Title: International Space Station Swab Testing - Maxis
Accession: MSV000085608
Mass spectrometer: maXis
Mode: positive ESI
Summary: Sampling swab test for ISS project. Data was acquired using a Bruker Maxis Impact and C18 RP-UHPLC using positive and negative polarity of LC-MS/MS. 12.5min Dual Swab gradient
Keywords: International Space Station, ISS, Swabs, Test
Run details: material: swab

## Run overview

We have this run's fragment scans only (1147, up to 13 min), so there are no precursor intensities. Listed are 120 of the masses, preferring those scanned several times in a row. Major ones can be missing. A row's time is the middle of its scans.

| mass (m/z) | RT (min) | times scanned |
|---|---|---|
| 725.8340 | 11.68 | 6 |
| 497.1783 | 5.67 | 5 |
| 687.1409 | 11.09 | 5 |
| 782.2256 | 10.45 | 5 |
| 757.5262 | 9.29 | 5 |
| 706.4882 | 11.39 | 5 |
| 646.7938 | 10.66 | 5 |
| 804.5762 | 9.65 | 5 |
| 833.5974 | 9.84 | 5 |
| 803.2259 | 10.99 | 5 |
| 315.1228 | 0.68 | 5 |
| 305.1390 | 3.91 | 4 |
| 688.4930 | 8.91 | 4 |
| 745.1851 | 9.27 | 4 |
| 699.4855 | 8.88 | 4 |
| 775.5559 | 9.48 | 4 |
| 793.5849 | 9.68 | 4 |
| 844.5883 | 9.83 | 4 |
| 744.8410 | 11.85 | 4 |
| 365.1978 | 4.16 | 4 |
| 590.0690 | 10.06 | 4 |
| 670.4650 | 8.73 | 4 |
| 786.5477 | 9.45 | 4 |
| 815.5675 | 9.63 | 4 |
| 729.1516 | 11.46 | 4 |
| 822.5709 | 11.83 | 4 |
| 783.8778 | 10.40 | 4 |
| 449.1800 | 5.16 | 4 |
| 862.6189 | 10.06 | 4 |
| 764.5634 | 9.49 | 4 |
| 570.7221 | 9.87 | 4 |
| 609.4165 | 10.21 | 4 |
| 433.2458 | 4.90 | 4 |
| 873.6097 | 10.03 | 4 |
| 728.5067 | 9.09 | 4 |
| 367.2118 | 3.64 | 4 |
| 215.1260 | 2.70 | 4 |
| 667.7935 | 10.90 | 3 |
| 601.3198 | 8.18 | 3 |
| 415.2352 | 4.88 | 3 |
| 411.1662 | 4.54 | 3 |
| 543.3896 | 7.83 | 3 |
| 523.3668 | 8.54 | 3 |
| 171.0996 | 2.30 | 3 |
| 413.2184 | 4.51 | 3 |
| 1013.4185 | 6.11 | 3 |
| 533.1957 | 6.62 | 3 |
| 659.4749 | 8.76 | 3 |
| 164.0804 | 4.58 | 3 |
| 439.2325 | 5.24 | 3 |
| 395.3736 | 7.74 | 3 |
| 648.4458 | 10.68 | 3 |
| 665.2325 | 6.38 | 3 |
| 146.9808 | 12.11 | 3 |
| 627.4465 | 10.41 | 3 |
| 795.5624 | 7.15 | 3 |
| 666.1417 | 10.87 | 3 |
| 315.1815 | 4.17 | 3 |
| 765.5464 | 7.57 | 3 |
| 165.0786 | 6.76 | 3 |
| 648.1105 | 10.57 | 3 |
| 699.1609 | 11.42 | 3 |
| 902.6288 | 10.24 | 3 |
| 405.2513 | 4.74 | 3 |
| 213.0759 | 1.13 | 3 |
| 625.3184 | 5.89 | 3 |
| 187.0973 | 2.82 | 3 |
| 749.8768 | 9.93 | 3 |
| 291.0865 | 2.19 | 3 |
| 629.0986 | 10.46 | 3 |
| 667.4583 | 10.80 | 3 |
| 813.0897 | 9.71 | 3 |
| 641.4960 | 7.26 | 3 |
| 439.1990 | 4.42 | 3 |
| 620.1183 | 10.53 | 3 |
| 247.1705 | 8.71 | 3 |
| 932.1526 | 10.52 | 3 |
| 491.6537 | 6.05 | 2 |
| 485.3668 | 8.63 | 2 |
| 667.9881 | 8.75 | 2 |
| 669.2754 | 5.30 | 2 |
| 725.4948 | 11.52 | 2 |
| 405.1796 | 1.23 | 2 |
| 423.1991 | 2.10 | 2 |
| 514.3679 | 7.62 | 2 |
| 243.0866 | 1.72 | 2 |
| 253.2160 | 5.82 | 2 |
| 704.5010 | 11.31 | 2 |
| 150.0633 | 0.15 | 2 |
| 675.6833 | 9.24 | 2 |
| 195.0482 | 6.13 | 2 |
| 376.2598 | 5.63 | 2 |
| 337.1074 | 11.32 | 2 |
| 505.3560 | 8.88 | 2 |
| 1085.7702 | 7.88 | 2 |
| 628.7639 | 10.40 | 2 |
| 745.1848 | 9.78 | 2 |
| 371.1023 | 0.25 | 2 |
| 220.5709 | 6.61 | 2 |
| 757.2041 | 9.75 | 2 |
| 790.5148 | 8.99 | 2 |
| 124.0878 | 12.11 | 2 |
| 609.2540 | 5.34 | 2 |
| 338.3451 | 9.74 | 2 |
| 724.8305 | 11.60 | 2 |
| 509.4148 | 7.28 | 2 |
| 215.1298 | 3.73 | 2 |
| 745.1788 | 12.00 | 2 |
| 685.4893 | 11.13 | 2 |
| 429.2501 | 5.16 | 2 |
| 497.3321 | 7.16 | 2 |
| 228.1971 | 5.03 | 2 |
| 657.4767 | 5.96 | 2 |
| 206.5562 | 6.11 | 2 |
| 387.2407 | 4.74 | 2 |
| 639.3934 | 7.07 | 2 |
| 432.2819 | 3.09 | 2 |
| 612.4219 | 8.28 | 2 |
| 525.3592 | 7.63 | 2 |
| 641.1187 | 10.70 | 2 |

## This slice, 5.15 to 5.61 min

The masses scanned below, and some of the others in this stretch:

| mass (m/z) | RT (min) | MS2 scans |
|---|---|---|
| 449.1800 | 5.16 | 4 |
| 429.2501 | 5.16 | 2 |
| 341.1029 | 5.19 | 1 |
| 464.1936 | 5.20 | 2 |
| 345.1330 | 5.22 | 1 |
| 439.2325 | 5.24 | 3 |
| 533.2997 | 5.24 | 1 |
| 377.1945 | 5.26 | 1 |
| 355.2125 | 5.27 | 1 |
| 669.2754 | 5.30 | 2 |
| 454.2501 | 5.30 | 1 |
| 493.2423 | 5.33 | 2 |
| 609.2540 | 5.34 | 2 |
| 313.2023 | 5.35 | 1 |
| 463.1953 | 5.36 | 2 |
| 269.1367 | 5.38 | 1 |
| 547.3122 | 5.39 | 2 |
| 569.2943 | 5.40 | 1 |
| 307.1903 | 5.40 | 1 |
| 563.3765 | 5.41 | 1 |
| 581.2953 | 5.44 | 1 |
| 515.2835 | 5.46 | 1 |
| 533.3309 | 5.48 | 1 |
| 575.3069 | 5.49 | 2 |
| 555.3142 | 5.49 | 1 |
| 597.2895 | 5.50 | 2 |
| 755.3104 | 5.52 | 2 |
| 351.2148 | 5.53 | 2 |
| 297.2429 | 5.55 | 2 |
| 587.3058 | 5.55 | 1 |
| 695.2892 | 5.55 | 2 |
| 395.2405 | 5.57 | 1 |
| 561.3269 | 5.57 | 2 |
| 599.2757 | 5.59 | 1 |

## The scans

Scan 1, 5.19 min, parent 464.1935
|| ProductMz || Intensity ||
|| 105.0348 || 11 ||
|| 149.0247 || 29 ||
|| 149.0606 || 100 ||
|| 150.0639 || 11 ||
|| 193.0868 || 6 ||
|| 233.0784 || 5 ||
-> C23H30NO9+; most likely C23H26O9 as [M+NH4]+. No structure assigned. Confidence 0.96. Class: Benzene and substituted derivatives.
Candidates for C23H26O9 [M+NH4]+, with the chance of each: 23% O=C(OCCOCCOC(=O)c1ccccc1C(=O)OCCOCCO)c1ccccc1 (in silico); 77% other
Assigned peaks: 105.0348 C7H5O+; 149.0247 C8H5O3+; 149.0606 C9H9O2+; 193.0868 C11H13O3+

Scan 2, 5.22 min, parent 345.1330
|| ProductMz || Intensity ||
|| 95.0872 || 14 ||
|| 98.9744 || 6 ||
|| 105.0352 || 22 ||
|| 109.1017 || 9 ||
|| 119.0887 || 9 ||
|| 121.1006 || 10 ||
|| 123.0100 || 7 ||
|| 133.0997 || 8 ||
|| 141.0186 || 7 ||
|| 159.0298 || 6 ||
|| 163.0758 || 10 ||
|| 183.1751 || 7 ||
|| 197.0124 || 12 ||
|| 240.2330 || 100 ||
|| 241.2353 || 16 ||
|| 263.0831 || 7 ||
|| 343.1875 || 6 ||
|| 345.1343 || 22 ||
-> Best ion formula, uncertain: C19H21O6+. This scan alone may not settle the call. Some main peaks are unassigned, so the spectrum may be mixed.

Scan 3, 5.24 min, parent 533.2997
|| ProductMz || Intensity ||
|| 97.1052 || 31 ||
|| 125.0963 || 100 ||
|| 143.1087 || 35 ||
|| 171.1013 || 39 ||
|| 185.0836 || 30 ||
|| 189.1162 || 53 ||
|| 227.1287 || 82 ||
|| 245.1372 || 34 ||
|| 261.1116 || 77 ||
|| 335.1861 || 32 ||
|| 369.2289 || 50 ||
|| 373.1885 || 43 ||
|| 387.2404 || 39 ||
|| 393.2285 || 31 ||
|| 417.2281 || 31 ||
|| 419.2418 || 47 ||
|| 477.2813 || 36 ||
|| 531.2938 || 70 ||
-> Neutral losses: C6H10O4 to 387.2404. By mass alone: 143.1087 C8H15O2+. No confident formula. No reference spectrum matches.

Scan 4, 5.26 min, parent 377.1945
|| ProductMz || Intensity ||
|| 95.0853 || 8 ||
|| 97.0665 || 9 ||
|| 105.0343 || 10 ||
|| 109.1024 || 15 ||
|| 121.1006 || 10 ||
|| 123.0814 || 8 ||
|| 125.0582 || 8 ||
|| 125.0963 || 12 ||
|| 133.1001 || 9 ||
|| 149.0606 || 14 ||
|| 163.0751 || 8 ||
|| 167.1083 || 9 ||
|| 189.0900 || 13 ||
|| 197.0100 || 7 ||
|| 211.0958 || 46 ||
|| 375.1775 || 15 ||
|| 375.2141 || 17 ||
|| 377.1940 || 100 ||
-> By mass alone: 109.1024 C8H13+. No confident formula. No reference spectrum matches.

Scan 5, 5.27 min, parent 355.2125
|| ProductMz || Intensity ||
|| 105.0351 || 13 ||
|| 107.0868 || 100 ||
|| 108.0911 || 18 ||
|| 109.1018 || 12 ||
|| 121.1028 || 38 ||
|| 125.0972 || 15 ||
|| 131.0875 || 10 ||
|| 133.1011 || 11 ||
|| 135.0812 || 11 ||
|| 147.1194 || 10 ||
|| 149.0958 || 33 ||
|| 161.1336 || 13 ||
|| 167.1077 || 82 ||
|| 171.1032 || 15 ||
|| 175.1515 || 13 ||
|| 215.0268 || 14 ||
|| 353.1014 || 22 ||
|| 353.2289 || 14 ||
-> Neutral losses: C6H12O6 to 175.1515. By mass alone: 121.1028 C9H13+, 107.0868 C8H11+. No confident formula. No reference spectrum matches.

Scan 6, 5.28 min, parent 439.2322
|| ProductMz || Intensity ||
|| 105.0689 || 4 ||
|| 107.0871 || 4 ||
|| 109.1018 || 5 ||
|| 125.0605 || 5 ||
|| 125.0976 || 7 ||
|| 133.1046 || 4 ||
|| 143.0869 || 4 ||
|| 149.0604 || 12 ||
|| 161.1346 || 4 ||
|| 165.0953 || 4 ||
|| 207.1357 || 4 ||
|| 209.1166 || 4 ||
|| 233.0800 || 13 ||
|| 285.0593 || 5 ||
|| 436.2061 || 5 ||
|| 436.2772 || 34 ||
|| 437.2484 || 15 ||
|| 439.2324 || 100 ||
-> By mass alone: 107.0871 C8H11+. No confident formula. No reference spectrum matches.

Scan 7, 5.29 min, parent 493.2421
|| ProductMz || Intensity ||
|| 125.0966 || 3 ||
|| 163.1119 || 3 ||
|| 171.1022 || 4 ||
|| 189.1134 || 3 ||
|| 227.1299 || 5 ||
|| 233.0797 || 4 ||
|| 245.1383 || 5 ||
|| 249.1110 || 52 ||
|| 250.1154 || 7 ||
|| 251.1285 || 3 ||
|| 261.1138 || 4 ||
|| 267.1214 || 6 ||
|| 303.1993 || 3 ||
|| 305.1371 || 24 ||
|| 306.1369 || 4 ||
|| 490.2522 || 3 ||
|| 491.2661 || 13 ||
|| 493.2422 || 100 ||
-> C24H38NaO9+; most likely C24H38O9 as [M+Na]+. No structure assigned. This scan alone may not settle the call. Confidence 0.76.
Assigned peaks: 125.0966 C8H13O+; 163.1119 C11H15O+; 171.1022 C9H15O3+; 189.1134 C9H17O4+; 227.1299 C12H19O4+; 261.1138 C15H17O4+; 303.1993 C19H27O3+; 493.2422 C24H38NaO9+ precursor

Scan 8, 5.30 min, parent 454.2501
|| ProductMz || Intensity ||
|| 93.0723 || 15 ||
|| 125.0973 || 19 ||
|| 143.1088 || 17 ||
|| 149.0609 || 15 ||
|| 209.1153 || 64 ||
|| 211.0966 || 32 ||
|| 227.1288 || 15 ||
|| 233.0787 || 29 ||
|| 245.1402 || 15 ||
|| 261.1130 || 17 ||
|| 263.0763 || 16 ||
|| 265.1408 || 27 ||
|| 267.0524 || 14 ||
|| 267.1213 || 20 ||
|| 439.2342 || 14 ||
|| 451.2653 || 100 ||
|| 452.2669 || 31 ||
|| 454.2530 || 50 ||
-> By mass alone: 143.1088 C8H15O2+. No confident formula. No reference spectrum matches.

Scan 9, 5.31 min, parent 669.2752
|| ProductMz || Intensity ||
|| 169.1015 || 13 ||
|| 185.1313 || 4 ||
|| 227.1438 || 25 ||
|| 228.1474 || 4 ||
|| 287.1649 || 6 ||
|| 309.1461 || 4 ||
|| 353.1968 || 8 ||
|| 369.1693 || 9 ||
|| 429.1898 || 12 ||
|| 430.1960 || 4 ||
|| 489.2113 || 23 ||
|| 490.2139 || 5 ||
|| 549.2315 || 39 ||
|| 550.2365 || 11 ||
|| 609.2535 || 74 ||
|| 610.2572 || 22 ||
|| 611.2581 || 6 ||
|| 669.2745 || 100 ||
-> Neutral losses: C2H4O2 to 609.2535, C6H12O6 to 489.2113. No confident formula. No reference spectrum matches.

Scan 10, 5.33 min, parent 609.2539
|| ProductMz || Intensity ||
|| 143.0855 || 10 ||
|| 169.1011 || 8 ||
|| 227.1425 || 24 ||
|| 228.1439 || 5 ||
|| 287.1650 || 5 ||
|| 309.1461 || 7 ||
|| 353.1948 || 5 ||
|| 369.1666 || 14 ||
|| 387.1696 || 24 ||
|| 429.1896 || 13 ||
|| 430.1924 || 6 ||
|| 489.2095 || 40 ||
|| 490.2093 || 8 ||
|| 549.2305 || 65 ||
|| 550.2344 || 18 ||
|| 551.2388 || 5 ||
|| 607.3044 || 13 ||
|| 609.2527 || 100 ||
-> C28H42NaO13+; most likely C28H42O13 as [M+Na]+. No structure assigned. Confidence 0.94.
Assigned peaks: 143.0855 C11H11+; 369.1666 C20H26NaO5+; 387.1696 C18H27O9+; 429.1896 C22H30NaO7+; 549.2305 C26H38NaO11+ (loss of C2H4O2); 609.2527 C28H42NaO13+ precursor

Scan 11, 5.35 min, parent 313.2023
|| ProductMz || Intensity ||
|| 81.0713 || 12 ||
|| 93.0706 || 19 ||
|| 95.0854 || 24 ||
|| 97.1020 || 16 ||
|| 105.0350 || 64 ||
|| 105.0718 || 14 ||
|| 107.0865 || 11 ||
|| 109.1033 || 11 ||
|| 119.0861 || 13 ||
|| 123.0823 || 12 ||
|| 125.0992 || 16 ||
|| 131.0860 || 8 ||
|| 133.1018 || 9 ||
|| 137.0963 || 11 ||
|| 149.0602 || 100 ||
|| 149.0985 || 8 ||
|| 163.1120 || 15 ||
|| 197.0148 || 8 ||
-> C17H29O5+; most likely C17H28O5 as [M+H]+. No structure assigned. Confidence 0.75.
Assigned peaks: 81.0713 C6H9+; 93.0706 C7H9+; 95.0854 C7H11+; 97.1020 C7H13+; 105.0350 C7H5O+; 105.0718 C8H9+; 107.0865 C8H11+; 109.1033 C8H13+; 119.0861 C9H11+; 123.0823 C8H11O+; 131.0860 C10H11+; 133.1018 C10H13+; 137.0963 C9H13O+; 149.0602 C9H9O2+; 163.1120 C11H15O+

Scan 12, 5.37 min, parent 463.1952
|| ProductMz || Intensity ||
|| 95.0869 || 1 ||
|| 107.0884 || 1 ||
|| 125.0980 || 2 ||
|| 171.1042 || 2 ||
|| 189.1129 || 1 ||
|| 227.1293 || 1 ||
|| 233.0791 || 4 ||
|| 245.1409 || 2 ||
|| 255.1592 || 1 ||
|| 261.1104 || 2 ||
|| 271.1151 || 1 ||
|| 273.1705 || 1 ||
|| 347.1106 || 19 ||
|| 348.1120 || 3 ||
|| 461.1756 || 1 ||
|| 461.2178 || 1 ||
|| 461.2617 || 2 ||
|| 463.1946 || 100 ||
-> Best ion formula, uncertain: C22H32NaO9+. This scan alone may not settle the call. Confidence 0.76.
Assigned peaks: 95.0869 C7H11+; 125.0980 C8H13O+; 189.1129 C9H17O4+; 227.1293 C12H19O4+; 245.1409 C12H21O5+; 271.1151 C11H20NaO6+; 347.1106 C16H20NaO7+; 463.1946 C22H32NaO9+ precursor

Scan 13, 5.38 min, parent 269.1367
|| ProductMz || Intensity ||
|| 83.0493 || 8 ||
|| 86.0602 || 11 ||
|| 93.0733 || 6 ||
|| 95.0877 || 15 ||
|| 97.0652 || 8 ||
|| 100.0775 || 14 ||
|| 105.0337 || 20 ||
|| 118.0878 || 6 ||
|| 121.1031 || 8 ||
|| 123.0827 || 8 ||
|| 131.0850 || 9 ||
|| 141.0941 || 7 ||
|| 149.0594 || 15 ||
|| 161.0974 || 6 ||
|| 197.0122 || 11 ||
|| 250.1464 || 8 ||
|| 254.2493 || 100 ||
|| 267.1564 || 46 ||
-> By mass alone: 123.0827 C8H11O+, 121.1031 C9H13+, 118.0878 C5H12NO2+, 95.0877 C7H11+, 86.0602 C4H8NO+. No confident formula. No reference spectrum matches.

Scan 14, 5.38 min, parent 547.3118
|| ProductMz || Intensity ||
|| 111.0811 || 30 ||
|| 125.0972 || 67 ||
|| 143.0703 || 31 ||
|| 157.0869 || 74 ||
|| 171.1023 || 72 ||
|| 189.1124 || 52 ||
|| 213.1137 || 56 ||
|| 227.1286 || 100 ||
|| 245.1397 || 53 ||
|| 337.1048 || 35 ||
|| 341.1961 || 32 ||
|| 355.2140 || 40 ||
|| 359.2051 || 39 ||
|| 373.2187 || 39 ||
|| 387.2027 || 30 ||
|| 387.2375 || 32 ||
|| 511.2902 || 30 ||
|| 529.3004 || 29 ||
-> Best ion formula, uncertain: C27H47O11+.
Assigned peaks: 111.0811 C7H11O+; 125.0972 C8H13O+; 143.0703 C7H11O3+; 157.0869 C8H13O3+; 171.1023 C9H15O3+; 189.1124 C9H17O4+; 213.1137 C11H17O4+; 227.1286 C12H19O4+; 245.1397 C12H21O5+; 341.1961 C18H29O6+; 355.2140 C19H31O6+; 359.2051 C18H31O7+; 387.2027 C19H31O8+; 387.2375 C20H35O7+; 511.2902 C27H43O9+ (loss of 2 H2O); 529.3004 C27H45O10+ (loss of H2O)

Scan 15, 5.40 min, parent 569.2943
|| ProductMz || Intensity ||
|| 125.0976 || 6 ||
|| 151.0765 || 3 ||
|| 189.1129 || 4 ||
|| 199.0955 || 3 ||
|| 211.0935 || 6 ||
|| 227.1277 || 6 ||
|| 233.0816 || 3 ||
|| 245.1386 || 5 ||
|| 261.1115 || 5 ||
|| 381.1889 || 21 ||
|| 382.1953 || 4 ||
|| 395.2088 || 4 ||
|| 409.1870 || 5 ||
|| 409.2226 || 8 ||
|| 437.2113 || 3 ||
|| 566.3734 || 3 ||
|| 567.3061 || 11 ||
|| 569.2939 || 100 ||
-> Best ion formula, uncertain: C27H46NaO11+.
Assigned peaks: 125.0976 C8H13O+; 151.0765 C9H11O2+; 189.1129 C9H17O4+; 211.0935 C9H16NaO4+; 409.1870 C19H30NaO8+; 437.2113 C21H34NaO8+; 569.2939 C27H46NaO11+ precursor

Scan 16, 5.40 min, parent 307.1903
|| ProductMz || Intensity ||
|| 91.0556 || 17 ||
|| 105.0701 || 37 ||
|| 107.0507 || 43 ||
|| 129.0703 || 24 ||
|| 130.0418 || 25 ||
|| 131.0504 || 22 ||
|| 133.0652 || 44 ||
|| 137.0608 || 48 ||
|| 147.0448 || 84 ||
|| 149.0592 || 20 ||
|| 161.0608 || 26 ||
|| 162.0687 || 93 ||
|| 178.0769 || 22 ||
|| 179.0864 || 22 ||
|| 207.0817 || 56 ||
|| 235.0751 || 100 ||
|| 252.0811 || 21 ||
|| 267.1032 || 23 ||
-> No confident formula. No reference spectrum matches.

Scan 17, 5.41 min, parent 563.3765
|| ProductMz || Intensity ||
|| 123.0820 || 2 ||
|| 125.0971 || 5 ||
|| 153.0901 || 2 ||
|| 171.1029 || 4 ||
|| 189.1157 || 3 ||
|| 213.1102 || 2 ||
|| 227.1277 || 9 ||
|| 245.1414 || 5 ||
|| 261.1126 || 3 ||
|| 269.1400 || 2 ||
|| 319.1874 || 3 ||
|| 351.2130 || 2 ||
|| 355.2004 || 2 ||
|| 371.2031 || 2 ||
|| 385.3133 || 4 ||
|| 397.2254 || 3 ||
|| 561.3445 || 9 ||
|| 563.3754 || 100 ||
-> Best ion formula, uncertain: C27H56NaO10+. Another ion of the same compound would help confirm this. Confidence 0.73.
Assigned peaks: 123.0820 C8H11O+; 125.0971 C8H13O+; 171.1029 C9H15O3+; 213.1102 C9H18NaO4+; 245.1414 C12H21O5+; 355.2004 C15H31O9+; 563.3754 C27H56NaO10+ precursor

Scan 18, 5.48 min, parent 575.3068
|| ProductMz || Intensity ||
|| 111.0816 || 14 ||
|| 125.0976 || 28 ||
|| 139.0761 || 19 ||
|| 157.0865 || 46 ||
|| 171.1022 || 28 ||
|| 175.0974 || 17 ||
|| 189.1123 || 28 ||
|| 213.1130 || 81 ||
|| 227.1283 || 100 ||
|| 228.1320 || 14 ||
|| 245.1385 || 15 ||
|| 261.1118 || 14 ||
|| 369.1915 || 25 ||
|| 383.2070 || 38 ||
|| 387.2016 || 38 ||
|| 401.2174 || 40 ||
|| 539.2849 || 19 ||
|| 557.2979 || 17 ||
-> Best ion formula, uncertain: C28H47O12+.
Assigned peaks: 111.0816 C7H11O+; 125.0976 C8H13O+; 139.0761 C8H11O2+; 157.0865 C8H13O3+; 171.1022 C9H15O3+; 175.0974 C8H15O4+; 189.1123 C9H17O4+; 213.1130 C11H17O4+; 227.1283 C12H19O4+; 245.1385 C12H21O5+; 261.1118 C15H17O4+; 369.1915 C19H29O7+; 383.2070 C20H31O7+; 387.2016 C19H31O8+; 401.2174 C20H33O8+; 539.2849 C28H43O10+ (loss of 2 H2O); 557.2979 C28H45O11+ (loss of H2O)

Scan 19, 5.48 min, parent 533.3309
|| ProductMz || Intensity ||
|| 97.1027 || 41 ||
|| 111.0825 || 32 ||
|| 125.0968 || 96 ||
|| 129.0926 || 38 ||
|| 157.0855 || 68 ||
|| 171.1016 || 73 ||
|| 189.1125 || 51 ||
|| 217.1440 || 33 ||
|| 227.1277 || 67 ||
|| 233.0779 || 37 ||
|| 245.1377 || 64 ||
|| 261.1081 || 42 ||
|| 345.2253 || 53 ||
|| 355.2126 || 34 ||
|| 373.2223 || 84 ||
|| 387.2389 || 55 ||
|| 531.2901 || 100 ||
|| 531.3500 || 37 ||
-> By mass alone: 111.0825 C7H11O+, 97.1027 C7H13+. No confident formula. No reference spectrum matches.

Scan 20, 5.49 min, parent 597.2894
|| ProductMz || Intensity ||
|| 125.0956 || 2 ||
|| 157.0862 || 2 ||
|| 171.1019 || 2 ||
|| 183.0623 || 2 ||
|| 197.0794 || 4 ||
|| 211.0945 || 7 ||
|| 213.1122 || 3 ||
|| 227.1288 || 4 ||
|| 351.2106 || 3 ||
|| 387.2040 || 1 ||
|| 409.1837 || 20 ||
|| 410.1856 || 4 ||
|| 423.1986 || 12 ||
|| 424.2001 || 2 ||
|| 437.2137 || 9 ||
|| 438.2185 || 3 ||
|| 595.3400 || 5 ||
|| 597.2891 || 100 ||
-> Best ion formula, uncertain: C28H46NaO12+.
Assigned peaks: 157.0862 C8H13O3+; 171.1019 C9H15O3+; 183.0623 C7H12NaO4+; 211.0945 C9H16NaO4+; 597.2891 C28H46NaO12+ precursor

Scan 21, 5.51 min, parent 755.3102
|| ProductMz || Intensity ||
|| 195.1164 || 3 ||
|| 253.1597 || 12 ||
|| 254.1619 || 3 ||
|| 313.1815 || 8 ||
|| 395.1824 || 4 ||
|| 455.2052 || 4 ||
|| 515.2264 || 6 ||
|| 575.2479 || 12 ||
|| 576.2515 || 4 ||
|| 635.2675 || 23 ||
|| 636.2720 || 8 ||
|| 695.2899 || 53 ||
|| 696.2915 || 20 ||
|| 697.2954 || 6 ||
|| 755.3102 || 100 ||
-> Best ion formula, uncertain: C34H52NaO17+. Confidence 0.67.
Assigned peaks: 455.2052 C24H32NaO7+; 515.2264 C26H36NaO9+; 575.2479 C28H40NaO11+; 695.2899 C32H48NaO15+ (loss of C2H4O2); 755.3102 C34H52NaO17+ precursor

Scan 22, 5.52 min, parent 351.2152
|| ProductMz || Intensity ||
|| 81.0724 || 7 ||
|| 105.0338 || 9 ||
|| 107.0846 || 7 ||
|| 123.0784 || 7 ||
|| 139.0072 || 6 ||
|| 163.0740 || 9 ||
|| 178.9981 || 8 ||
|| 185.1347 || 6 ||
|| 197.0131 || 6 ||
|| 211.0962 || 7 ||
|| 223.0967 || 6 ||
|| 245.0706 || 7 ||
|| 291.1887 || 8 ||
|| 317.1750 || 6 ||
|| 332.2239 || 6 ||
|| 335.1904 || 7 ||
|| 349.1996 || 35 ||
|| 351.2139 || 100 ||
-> Best ion formula, uncertain: C20H31O5+. This scan alone may not settle the call.

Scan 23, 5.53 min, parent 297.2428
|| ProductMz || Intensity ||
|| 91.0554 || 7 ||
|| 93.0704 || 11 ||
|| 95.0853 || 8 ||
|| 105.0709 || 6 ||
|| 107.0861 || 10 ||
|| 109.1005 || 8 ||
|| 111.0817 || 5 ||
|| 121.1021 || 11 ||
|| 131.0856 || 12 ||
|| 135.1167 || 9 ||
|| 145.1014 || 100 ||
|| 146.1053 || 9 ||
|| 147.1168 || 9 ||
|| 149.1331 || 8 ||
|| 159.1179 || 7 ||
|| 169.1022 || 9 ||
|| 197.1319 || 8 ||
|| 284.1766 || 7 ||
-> The ion is C18H33O3+. Confidence 1.00.
Assigned peaks: 91.0554 C7H7+; 93.0704 C7H9+; 95.0853 C7H11+; 105.0709 C8H9+; 107.0861 C8H11+; 109.1005 C8H13+; 111.0817 C7H11O+; 121.1021 C9H13+; 131.0856 C10H11+; 135.1167 C10H15+; 145.1014 C11H13+; 147.1168 C11H15+; 149.1331 C11H17+; 159.1179 C12H15+

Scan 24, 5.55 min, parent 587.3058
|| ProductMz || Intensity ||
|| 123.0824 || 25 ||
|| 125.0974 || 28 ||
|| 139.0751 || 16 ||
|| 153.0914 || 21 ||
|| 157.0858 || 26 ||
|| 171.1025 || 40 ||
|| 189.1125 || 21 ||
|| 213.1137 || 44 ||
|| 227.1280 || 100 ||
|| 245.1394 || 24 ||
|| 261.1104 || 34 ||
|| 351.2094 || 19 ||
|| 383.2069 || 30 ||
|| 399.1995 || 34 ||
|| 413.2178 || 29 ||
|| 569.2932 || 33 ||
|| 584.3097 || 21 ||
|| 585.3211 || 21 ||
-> Neutral losses: H2O to 569.2932. Tentative formulas, best first: C29H47O12+ 0.62; C36H43O7+ 0.24; C30H43N4O8+ 0.08. Top candidate: [M+H]+ of C29H46O12. If C29H47O12+: assigned product ions: 569.2932 C29H45O11+, 413.2178 C21H33O8+, 399.1995 C20H31O8+, 383.2069 C20H31O7+, 261.1104 C15H17O4+, 245.1394 C12H21O5+, 227.1280 C12H19O4+, 213.1137 C11H17O4+, 189.1125 C9H17O4+, 171.1025 C9H15O3+, 157.0858 C8H13O3+, 153.0914 C9H13O2+, 139.0751 C8H11O2+, 125.0974 C8H13O+, 123.0824 C8H11O+. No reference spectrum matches.

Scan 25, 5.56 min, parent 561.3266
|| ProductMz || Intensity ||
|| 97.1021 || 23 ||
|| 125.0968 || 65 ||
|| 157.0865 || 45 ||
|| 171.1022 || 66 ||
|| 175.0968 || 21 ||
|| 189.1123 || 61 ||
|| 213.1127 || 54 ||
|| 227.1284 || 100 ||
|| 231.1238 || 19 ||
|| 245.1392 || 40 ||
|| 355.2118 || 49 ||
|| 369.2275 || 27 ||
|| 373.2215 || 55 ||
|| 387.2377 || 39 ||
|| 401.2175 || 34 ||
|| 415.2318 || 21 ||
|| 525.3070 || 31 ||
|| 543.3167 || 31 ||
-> Best ion formula, uncertain: C28H49O11+.
Assigned peaks: 97.1021 C7H13+; 125.0968 C8H13O+; 157.0865 C8H13O3+; 171.1022 C9H15O3+; 175.0968 C8H15O4+; 189.1123 C9H17O4+; 213.1127 C11H17O4+; 227.1284 C12H19O4+; 231.1238 C11H19O5+; 245.1392 C12H21O5+; 355.2118 C19H31O6+; 369.2275 C20H33O6+; 373.2215 C19H33O7+; 387.2377 C20H35O7+; 401.2175 C20H33O8+; 415.2318 C21H35O8+; 525.3070 C28H45O9+ (loss of 2 H2O); 543.3167 C28H47O10+ (loss of H2O)

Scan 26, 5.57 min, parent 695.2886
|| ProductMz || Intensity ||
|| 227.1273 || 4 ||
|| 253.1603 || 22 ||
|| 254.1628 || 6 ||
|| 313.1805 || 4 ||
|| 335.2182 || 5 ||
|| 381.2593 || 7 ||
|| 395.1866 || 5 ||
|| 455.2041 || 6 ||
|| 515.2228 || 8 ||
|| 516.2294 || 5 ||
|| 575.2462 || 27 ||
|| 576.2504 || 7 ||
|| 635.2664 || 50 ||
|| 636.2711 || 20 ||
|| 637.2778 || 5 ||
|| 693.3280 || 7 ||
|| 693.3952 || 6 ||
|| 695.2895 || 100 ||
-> Neutral losses: C2H4O2 to 635.2664, C6H12O6 to 515.2228. Tentative formulas, best first: C32H48NaO15+ 0.11. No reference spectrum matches.

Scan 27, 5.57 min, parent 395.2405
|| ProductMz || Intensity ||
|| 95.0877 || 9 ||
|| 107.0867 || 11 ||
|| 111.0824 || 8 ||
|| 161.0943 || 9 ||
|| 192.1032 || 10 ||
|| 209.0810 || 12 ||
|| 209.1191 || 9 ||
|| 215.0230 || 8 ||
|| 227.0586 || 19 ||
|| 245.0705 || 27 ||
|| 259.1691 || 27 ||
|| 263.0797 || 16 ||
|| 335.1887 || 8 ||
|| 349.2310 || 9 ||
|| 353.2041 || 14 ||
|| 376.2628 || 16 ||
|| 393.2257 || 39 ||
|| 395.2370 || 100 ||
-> By mass alone: 111.0824 C7H11O+, 107.0867 C8H11+, 95.0877 C7H11+. No confident formula. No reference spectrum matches.

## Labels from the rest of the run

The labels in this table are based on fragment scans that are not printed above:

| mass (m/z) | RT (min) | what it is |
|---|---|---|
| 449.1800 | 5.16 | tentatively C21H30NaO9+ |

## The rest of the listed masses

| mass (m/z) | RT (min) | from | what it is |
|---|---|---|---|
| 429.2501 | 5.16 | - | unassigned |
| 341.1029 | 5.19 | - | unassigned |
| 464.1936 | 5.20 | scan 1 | probably C23H26O9 [M+NH4]+ |
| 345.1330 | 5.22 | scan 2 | tentatively C19H21O6+ (the spectrum may be mixed) |
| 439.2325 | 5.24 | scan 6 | unassigned |
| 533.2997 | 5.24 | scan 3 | unassigned |
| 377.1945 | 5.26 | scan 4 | unassigned |
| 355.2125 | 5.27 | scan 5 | unassigned |
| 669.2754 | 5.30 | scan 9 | unassigned |
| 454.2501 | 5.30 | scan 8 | unassigned |
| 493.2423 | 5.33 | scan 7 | probably C24H38O9 [M+Na]+ |
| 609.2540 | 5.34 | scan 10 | probably C28H42O13 [M+Na]+ |
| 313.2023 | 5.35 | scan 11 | probably C17H28O5 [M+H]+ |
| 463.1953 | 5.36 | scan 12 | tentatively C22H32NaO9+ |
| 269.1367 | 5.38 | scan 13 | unassigned |
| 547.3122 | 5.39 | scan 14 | tentatively C27H47O11+ |
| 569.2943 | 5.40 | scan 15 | tentatively C27H46NaO11+ |
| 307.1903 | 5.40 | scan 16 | unassigned |
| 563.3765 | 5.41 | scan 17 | tentatively C27H56NaO10+ |
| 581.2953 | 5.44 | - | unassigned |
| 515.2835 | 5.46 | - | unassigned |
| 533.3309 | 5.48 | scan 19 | unassigned |
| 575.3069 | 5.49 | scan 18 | tentatively C28H47O12+ |
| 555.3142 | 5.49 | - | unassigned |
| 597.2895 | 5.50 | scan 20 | tentatively C28H46NaO12+ |
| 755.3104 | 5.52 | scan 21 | tentatively C34H52NaO17+ |
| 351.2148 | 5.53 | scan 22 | tentatively C20H31O5+ |
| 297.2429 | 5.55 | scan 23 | C18H33O3+ |
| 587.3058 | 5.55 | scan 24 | unassigned |
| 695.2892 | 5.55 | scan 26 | unassigned |
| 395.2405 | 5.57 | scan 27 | unassigned |
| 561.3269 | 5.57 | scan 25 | tentatively C28H49O11+ |
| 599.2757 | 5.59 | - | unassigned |